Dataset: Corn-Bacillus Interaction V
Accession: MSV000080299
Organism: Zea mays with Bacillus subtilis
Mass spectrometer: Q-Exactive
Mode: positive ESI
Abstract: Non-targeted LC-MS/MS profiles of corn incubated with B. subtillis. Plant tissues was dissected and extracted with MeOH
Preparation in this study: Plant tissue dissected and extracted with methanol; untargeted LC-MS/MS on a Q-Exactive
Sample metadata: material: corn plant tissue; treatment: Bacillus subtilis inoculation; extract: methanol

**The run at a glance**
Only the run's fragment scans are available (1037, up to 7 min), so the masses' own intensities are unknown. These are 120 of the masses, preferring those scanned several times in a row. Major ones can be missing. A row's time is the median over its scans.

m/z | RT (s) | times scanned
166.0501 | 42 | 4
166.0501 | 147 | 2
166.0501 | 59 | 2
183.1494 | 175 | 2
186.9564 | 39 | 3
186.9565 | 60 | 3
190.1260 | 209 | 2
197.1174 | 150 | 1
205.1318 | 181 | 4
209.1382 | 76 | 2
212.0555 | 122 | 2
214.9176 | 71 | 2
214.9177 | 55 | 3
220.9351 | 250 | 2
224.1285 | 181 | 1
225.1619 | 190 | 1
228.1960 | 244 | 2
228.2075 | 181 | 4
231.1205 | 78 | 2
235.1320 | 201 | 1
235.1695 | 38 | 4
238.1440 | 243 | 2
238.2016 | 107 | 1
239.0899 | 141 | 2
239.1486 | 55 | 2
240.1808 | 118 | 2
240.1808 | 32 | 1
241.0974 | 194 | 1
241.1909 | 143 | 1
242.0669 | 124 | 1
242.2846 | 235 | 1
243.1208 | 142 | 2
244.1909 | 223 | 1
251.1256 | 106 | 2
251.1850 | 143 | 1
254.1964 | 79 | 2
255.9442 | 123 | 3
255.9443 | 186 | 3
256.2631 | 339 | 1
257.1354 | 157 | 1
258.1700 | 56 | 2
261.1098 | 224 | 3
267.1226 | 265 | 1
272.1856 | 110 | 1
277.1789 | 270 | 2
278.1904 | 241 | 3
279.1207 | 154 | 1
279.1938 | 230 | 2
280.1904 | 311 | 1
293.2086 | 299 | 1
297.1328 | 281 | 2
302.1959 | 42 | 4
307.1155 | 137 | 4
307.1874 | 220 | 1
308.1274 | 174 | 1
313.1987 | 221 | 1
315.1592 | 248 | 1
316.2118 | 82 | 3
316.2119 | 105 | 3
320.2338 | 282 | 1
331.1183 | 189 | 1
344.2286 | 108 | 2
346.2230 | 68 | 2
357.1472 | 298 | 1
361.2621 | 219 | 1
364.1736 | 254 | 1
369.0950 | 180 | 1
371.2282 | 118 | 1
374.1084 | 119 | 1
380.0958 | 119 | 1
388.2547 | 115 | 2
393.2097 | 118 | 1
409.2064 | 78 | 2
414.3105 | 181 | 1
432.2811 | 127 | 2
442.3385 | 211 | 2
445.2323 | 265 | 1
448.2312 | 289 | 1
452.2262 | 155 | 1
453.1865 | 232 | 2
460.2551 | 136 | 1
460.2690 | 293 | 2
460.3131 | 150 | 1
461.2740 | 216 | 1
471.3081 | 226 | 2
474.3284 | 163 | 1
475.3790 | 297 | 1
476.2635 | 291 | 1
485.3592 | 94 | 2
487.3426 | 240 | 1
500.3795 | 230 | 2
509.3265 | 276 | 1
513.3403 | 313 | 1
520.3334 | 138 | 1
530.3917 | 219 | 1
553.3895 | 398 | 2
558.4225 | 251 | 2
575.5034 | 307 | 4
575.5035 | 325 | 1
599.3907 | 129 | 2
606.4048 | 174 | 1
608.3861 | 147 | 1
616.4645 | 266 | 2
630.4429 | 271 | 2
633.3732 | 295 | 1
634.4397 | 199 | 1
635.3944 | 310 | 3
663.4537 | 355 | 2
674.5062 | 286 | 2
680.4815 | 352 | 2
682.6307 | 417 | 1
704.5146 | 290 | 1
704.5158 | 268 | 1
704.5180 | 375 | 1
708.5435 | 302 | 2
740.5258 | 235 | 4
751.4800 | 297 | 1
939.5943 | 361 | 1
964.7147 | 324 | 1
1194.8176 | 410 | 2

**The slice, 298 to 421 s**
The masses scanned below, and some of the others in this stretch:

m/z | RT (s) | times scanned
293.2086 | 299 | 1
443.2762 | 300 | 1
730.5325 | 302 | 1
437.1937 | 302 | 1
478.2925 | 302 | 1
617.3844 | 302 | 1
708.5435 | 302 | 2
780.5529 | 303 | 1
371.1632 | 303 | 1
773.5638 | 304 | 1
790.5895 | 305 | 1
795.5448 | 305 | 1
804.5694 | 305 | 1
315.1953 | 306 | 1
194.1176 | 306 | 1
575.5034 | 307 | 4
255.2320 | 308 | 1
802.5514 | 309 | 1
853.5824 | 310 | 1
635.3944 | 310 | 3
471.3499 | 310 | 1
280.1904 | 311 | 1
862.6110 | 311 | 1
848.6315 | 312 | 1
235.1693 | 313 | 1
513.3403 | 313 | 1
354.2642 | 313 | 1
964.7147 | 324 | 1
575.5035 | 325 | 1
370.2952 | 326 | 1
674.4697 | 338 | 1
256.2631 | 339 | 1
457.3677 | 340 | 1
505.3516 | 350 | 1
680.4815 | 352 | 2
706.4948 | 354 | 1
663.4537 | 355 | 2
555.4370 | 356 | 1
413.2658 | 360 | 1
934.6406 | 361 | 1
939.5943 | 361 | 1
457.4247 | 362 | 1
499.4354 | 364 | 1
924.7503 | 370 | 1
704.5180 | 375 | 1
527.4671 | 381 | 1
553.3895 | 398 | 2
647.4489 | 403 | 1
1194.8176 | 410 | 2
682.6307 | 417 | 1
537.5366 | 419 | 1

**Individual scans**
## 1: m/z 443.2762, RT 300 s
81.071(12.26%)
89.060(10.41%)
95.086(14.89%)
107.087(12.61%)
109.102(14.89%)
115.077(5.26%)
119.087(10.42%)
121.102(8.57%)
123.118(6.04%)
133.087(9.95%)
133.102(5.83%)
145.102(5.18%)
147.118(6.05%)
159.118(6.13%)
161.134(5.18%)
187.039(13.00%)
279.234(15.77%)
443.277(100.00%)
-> Tentative composition C25H40NaO5+. A better scan would help confirm this.

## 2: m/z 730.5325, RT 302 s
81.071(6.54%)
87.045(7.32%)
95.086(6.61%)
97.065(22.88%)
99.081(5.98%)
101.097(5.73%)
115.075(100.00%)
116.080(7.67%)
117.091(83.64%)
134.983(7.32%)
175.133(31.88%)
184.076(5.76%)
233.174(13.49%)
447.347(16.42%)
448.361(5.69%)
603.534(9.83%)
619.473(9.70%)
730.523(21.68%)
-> C36H76NO13+; most likely C36H72O13 as [M+NH4]+. No structure assigned. A better scan would help confirm this.
Peak formulas, by exact mass: 81.071 C6H9+ | 87.045 C4H7O2+ | 95.086 C7H11+ | 97.065 C6H9O+ | 99.081 C6H11O+ | 101.097 C6H13O+ | 115.075 C6H11O2+ | 117.091 C6H13O2+ | 175.133 C9H19O3+ | 184.076 C12H10NO+ | 233.174 C12H25O4+ | 730.523 precursor

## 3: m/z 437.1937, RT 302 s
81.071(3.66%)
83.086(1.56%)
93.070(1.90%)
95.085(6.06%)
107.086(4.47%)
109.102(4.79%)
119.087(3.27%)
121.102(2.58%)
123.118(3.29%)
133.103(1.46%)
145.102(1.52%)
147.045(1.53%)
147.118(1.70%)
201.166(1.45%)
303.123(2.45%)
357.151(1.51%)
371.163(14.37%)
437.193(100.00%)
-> Tentative composition C24H30NaO6+.
Peak formulas, by exact mass: 81.071 C6H9+ | 83.086 C6H11+ | 93.070 C7H9+ | 95.085 C7H11+ | 107.086 C8H11+ | 121.102 C9H13+ | 147.045 C9H7O2+ | 303.123 C17H19O5+ | 437.193 precursor

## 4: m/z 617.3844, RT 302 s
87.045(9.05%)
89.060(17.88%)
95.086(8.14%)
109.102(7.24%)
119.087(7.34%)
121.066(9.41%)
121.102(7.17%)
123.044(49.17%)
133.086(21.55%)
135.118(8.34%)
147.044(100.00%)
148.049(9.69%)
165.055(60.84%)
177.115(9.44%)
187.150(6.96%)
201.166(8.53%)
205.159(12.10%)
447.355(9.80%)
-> Tentative composition C39H53O6+.
Peak formulas, by exact mass: 87.045 C4H7O2+ | 95.086 C7H11+ | 123.044 C7H7O2+ | 147.044 C9H7O2+ | 165.055 C9H9O3+ | 205.159 C14H21O+

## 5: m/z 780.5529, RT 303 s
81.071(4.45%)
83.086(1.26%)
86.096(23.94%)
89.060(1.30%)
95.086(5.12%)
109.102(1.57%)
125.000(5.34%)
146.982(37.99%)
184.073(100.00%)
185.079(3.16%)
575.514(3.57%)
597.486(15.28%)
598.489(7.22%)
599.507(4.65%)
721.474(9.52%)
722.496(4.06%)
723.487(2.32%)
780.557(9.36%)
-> Probably PC 36:5, C44H78NO8P, as [M+H]+.
Peak formulas, by exact mass: 81.071 C6H9+ | 86.096 C5H12N+ | 95.086 C7H11+ | 125.000 C2H6O4P+ | 184.073 C5H15NO4P+ | 780.557 precursor

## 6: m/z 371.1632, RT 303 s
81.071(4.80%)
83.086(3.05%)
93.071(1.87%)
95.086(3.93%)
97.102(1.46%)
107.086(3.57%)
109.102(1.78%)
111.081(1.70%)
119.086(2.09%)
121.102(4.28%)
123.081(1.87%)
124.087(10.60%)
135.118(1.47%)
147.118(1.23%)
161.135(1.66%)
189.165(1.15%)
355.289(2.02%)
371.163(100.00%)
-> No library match. No formula scored well. Fragments with one fitting formula: 124.087 C6H10N3+, 119.086 C9H11+, 111.081 C7H11O+, 93.071 C7H9+, 83.086 C6H11+.

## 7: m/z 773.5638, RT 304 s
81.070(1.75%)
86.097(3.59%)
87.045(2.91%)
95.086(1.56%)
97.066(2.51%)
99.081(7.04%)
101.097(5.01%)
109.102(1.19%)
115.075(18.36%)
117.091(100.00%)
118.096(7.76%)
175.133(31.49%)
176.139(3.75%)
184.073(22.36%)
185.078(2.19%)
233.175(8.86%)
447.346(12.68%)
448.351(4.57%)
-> [M+H]+ of C39H80O14; best candidate, uncertain: CC(O)COC(C)COC(C)COC(C)COC(C)COC(C)COC(C)COC(C)COC(C)COC(C)COC(C)COC(C)COC(C)CO. Class: Organooxygen compounds.
Structure candidates for C39H80O14 [M+H]+, most likely first: 0.64 CC(O)COC(C)COC(C)COC(C)COC(C)COC(C)COC(C)COC(C)COC(C)COC(C)COC(C)COC(C)COC(C)CO | 0.36 other
Peak formulas, by exact mass: 99.081 C6H11O+ | 115.075 C6H11O2+ | 117.091 C6H13O2+ | 175.133 C9H19O3+ | 233.175 C12H25O4+

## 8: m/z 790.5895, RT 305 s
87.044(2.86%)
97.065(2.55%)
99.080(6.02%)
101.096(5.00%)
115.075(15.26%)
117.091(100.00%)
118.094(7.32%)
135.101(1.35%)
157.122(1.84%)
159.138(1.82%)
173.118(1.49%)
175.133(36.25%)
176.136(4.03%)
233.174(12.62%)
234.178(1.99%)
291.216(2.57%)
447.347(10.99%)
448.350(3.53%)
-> Appears at about the same time as scan 7, and together they fit one molecule, C39H80O14, as [M+H]+ there and [M+NH4]+ here. [M+NH4]+ of C39H80O14, probably CC(O)COC(C)COC(C)COC(C)COC(C)COC(C)COC(C)COC(C)COC(C)COC(C)COC(C)COC(C)COC(C)CO. Class: Organooxygen compounds.
Structure candidates for C39H80O14 [M+NH4]+, most likely first: 0.76 CC(O)COC(C)COC(C)COC(C)COC(C)COC(C)COC(C)COC(C)COC(C)COC(C)COC(C)COC(C)COC(C)CO | 0.24 other
Peak formulas, by exact mass: 99.080 C6H11O+ | 101.096 C6H13O+ | 115.075 C6H11O2+ | 117.091 C6H13O2+ | 175.133 C9H19O3+ | 233.174 C12H25O4+

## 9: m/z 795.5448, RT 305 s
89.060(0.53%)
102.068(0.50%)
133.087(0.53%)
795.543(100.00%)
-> Appears at about the same time as scan 8, and the two masses fit one molecule, C39H80O14, as [M+NH4]+ there and [M+Na]+ here. [M+Na]+ of C39H80O14; best candidate, uncertain: CC(O)COC(C)COC(C)COC(C)COC(C)COC(C)COC(C)COC(C)COC(C)COC(C)COC(C)COC(C)COC(C)CO. Class: Organooxygen compounds. This ion alone may not settle the call.
Peak formulas, by exact mass: 89.060 C4H9O2+ | 133.087 C6H13O3+ | 795.543 precursor

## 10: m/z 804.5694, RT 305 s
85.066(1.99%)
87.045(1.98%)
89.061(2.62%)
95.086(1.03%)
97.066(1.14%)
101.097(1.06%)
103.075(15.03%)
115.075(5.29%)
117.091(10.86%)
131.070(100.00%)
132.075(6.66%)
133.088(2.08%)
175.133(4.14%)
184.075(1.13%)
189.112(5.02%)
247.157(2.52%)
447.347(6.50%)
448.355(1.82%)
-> C39H82NO15+; most likely C39H78O15 as [M+NH4]+. No structure assigned.
Structure candidates for C39H78O15 [M+NH4]+, most likely first: 0.07 CC(O)COC(C)COC(C)COC(C)COC(C)COC(C)COC(C)COC(C)COC(C)COC(C)COC(C)COC(C)COC(C)C(=O)O (in silico) | 0.06 CC(O)COC(C)COC(C)COC(C)COC(C)COC(C)COC(C)COC(C)COC(C)COC(C)COC(C)COC(C)COCCC(=O)O | 0.87 other
Peak formulas, by exact mass: 103.075 C5H11O2+ | 115.075 C6H11O2+ | 117.091 C6H13O2+ | 131.070 C6H11O3+ | 175.133 C9H19O3+ | 189.112 C9H17O4+

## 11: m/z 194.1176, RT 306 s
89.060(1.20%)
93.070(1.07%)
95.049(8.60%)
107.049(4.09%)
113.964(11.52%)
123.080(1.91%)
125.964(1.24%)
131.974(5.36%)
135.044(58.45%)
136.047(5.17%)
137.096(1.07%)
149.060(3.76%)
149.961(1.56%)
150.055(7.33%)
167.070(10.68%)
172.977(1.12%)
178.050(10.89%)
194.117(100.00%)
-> C11H16NO2+; most likely C11H15NO2 as [M+H]+. No structure assigned.
Peak formulas, by exact mass: 95.049 C6H7O+ (loss of C5H9NO) | 107.049 C7H7O+ (loss of C4H9NO) | 135.044 C8H7O2+ (loss of C3H9N) | 149.060 C9H9O2+ (loss of C2H7N) | 150.055 C8H8NO2+ (loss of C3H8) | 194.117 precursor

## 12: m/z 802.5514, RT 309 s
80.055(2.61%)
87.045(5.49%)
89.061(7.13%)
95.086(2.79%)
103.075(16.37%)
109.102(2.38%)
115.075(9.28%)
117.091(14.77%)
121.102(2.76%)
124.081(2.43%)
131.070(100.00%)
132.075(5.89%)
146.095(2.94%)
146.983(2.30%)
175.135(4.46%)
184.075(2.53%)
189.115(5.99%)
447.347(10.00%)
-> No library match. No formula scored well. Fragments with one fitting formula: 131.070 C6H11O3+, 117.091 C6H13O2+, 115.075 C6H11O2+, 103.075 C5H11O2+.

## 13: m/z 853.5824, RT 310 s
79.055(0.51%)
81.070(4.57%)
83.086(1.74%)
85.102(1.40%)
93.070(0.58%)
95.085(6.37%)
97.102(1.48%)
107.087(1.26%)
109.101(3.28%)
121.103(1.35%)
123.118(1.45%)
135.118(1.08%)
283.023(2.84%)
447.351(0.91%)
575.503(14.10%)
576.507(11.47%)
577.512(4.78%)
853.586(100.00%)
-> Tentative composition C42H86NaO15+. This ion alone may not settle the call.
Peak formulas, by exact mass: 81.070 C6H9+ | 83.086 C6H11+ | 85.102 C6H13+ | 93.070 C7H9+ | 95.085 C7H11+ | 97.102 C7H13+ | 109.101 C8H13+ | 853.586 precursor

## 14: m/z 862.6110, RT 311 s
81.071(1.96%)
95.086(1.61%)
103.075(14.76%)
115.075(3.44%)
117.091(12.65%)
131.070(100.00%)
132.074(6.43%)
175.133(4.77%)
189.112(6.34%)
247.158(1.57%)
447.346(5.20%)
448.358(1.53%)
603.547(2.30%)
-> Tentative composition C42H88NO16+.
Structure candidates for C42H84O16 [M+NH4]+, most likely first: 0.08 CC(O)COC(C)COC(C)COC(C)COC(C)COC(C)COC(C)COC(C)COC(C)COC(C)COC(C)COC(C)COC(C)COC(C)C(=O)O (in silico) | 0.05 CC(O)COC(C)COC(C)COC(C)COC(C)COC(C)COC(C)COC(C)COC(C)COC(C)COC(C)COC(C)COC(C)COCCC(=O)O | 0.87 other
Peak formulas, by exact mass: 103.075 C5H11O2+ | 117.091 C6H13O2+ | 131.070 C6H11O3+ | 175.133 C9H19O3+ | 189.112 C9H17O4+ | 447.346 C28H47O4+

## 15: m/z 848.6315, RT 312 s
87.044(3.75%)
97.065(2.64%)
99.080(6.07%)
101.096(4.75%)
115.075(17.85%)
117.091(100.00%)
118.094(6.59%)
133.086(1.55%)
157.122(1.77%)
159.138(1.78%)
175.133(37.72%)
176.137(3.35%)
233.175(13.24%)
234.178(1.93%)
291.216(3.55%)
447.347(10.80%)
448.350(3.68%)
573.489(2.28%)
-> [M+NH4]+ of C42H86O15, probably CC(O)COC(C)COC(C)COC(C)COC(C)COC(C)COC(C)COC(C)COC(C)COC(C)COC(C)COC(C)COC(C)COC(C)CO. Class: Organooxygen compounds.
Structure candidates for C42H86O15 [M+NH4]+, most likely first: 0.78 CC(O)COC(C)COC(C)COC(C)COC(C)COC(C)COC(C)COC(C)COC(C)COC(C)COC(C)COC(C)COC(C)COC(C)CO | 0.22 other
Peak formulas, by exact mass: 99.080 C6H11O+ | 101.096 C6H13O+ | 115.075 C6H11O2+ | 117.091 C6H13O2+ | 175.133 C9H19O3+ | 233.175 C12H25O4+ | 447.347 C28H47O4+

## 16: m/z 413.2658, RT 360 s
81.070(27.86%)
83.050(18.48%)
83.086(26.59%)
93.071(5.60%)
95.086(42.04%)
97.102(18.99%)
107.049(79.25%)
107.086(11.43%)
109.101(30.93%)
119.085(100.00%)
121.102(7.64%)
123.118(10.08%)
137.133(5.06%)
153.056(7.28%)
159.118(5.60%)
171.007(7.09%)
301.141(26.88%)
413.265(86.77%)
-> Tentative composition C24H38NaO4+.
Peak formulas, by exact mass: 81.070 C6H9+ | 83.050 C5H7O+ | 83.086 C6H11+ | 93.071 C7H9+ | 95.086 C7H11+ | 97.102 C7H13+ | 107.049 C7H7O+ | 107.086 C8H11+ | 109.101 C8H13+ | 119.085 C9H11+ | 123.118 C9H15+ | 301.141 C16H22NaO4+ | 413.265 precursor

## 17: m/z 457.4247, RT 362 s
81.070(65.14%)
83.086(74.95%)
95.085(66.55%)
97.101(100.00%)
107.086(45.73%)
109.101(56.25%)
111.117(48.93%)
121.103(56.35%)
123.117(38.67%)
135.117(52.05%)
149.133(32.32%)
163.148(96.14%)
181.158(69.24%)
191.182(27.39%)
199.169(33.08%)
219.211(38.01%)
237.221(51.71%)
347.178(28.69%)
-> C28H57O4+; most likely C28H56O4 as [M+H]+. No structure assigned.
Peak formulas, by exact mass: 81.070 C6H9+ | 83.086 C6H11+ | 95.085 C7H11+ | 97.101 C7H13+ | 107.086 C8H11+ | 109.101 C8H13+ | 111.117 C8H15+ | 123.117 C9H15+ | 135.117 C10H15+ | 149.133 C11H17+ | 163.148 C12H19+ | 181.158 C12H21O+ | 199.169 C12H23O2+ | 219.211 C16H27+ | 237.221 C16H29O+

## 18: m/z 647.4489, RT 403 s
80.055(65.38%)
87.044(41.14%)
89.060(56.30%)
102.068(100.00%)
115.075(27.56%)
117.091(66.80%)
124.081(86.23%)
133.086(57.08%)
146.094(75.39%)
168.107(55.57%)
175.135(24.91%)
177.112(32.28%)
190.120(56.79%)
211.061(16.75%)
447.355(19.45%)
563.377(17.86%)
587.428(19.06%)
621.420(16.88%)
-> Tentative composition C36H64NaO8+. A better scan would help confirm this.
Peak formulas, by exact mass: 87.044 C4H7O2+ | 115.075 C6H11O2+ | 117.091 C6H13O2+ | 211.061 C10H11O5+ | 587.428 C34H60NaO6+ (loss of C2H4O2)

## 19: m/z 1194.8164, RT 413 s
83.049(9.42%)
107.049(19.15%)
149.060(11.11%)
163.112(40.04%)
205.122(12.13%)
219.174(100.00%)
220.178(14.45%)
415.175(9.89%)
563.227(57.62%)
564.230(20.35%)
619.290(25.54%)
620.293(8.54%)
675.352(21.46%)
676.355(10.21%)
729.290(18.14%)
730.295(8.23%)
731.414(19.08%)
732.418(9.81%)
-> [M+NH4]+ of C73H108O12, probably Antioxidant 1010, CC(C)(C)c1cc(CCC(=O)OCC(COC(=O)CCc2cc(C(C)(C)C)c(O)c(C(C)(C)C)c2)(COC(=O)CCc2cc(C(C)(C)C)c(O)c(C(C)(C)C)c2)COC(=O)CCc2cc(C(C)(C)C)c(O)c(C(C)(C)C)c2)cc(C(C)(C)C)c1O.
Structure candidates for C73H108O12 [M+NH4]+, most likely first: 0.84 Antioxidant 1010, CC(C)(C)c1cc(CCC(=O)OCC(COC(=O)CCc2cc(C(C)(C)C)c(O)c(C(C)(C)C)c2)(COC(=O)CCc2cc(C(C)(C)C)c(O)c(C(C)(C)C)c2)COC(=O)CCc2cc(C(C)(C)C)c(O)c(C(C)(C)C)c2)cc(C(C)(C)C)c1O | 0.16 other
Peak formulas, by exact mass: 83.049 C5H7O+ | 107.049 C7H7O+ hydroxybenzyl | 149.060 C9H9O2+ | 163.112 C11H15O+ | 205.122 C13H17O2+ | 219.174 C15H23O+ | 415.175 C23H27O7+ | 675.352 C40H51O9+ | 729.290 C41H45O12+ | 731.414 C44H59O9+

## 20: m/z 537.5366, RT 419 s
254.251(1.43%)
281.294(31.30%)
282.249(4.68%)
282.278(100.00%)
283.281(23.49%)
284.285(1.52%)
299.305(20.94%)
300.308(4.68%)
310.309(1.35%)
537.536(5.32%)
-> Tentatively N-[2-(hexadecanoylamino)ethyl]hexadecanamide, CCCCCCCCCCCCCCCC(=O)NCCNC(=O)CCCCCCCCCCCCCCC or a related isomer (C34H68N2O2, [M+H]+). Class: Fatty Acyls.
Peak formulas, by exact mass: 281.294 C18H37N2+ | 282.278 C18H36NO+ | 299.305 C18H39N2O+ | 537.536 precursor

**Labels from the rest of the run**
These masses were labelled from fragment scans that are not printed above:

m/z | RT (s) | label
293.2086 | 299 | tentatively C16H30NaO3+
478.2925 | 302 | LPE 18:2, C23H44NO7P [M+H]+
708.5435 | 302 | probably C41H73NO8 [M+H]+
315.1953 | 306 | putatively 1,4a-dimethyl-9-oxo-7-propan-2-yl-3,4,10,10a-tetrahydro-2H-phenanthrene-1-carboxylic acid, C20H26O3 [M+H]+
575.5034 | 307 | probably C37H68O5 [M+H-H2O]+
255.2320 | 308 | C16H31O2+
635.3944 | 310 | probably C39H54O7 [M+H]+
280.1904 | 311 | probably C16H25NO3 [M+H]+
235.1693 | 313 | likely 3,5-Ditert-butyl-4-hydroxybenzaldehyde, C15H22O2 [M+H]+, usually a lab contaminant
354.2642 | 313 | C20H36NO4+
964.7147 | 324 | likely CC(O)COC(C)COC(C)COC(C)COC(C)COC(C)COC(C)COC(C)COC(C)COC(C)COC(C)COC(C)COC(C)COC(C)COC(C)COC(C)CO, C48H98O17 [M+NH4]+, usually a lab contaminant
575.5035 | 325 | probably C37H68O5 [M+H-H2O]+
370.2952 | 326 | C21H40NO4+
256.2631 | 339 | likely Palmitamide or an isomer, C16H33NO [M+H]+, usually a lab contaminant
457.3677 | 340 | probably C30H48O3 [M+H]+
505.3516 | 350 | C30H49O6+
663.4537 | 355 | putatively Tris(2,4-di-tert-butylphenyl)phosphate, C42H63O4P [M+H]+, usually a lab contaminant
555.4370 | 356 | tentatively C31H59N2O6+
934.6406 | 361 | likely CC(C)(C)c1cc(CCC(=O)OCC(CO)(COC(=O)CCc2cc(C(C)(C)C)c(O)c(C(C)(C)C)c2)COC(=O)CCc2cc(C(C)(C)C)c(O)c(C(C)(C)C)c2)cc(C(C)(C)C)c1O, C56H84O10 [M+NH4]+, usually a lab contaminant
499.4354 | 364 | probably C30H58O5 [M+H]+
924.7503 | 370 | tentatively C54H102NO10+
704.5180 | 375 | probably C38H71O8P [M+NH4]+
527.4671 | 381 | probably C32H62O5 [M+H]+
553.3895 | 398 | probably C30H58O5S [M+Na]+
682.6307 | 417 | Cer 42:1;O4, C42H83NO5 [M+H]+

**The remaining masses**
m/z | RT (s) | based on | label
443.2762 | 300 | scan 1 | tentatively C25H40NaO5+
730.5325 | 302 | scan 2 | probably C36H72O13 [M+NH4]+
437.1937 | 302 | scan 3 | tentatively C24H30NaO6+
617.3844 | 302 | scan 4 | tentatively C39H53O6+
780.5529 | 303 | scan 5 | likely PC 36:5, C44H78NO8P [M+H]+
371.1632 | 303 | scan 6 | not assigned
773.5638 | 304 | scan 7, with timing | probably [M+H]+ of the molecule that gives 790.5895 (C39H80O14), usually a lab contaminant
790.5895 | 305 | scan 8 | likely CC(O)COC(C)COC(C)COC(C)COC(C)COC(C)COC(C)COC(C)COC(C)COC(C)COC(C)COC(C)COC(C)CO, C39H80O14 [M+NH4]+, usually a lab contaminant
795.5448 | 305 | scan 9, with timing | probably [M+Na]+ of the molecule that gives 790.5895 (C39H80O14), usually a lab contaminant
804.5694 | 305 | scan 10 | probably C39H78O15 [M+NH4]+
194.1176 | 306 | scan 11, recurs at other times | probably C11H15NO2 [M+H]+ (perhaps background, or a peak's tail)
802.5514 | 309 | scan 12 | not assigned
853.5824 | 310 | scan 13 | tentatively C42H86NaO15+
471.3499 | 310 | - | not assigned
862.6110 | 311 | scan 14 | tentatively C42H88NO16+
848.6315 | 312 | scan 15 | likely CC(O)COC(C)COC(C)COC(C)COC(C)COC(C)COC(C)COC(C)COC(C)COC(C)COC(C)COC(C)COC(C)COC(C)CO, C42H86O15 [M+NH4]+, usually a lab contaminant
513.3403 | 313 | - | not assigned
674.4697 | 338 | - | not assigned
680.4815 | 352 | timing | probably [M+NH4]+ of the molecule that gives 663.4537 (putatively Tris(2,4-di-tert-butylphenyl)phosphate), usually a lab contaminant
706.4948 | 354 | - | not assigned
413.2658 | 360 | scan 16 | tentatively C24H38NaO4+
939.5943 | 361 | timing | probably [M+Na]+ of the molecule that gives 934.6406 (C56H84O10), usually a lab contaminant
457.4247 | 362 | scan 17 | probably C28H56O4 [M+H]+
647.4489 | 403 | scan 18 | tentatively C36H64NaO8+
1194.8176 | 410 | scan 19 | likely Antioxidant 1010, C73H108O12 [M+NH4]+, usually a lab contaminant
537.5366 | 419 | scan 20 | tentatively N-[2-(hexadecanoylamino)ethyl]hexadecanamide or an isomer, C34H68N2O2 [M+H]+, usually a lab contaminant

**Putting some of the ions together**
- At 305 s, 3 masses probably come from one molecule, likely CC(O)COC(C)COC(C)COC(C)COC(C)COC(C)COC(C)COC(C)COC(C)COC(C)COC(C)COC(C)COC(C)CO (C39H80O14), usually a lab contaminant: 790.5895 [M+NH4]+, 773.5638 [M+H]+ and 795.5448 [M+Na]+.
- At 355 s, 2 masses probably come from one molecule, putatively Tris(2,4-di-tert-butylphenyl)phosphate (C42H63O4P), usually a lab contaminant: 663.4537 [M+H]+ and 680.4815 [M+NH4]+.
- At 361 s, 2 masses probably come from one molecule, likely CC(C)(C)c1cc(CCC(=O)OCC(CO)(COC(=O)CCc2cc(C(C)(C)C)c(O)c(C(C)(C)C)c2)COC(=O)CCc2cc(C(C)(C)C)c(O)c(C(C)(C)C)c2)cc(C(C)(C)C)c1O (C56H84O10), usually a lab contaminant: 934.6406 [M+NH4]+ and 939.5943 [M+Na]+.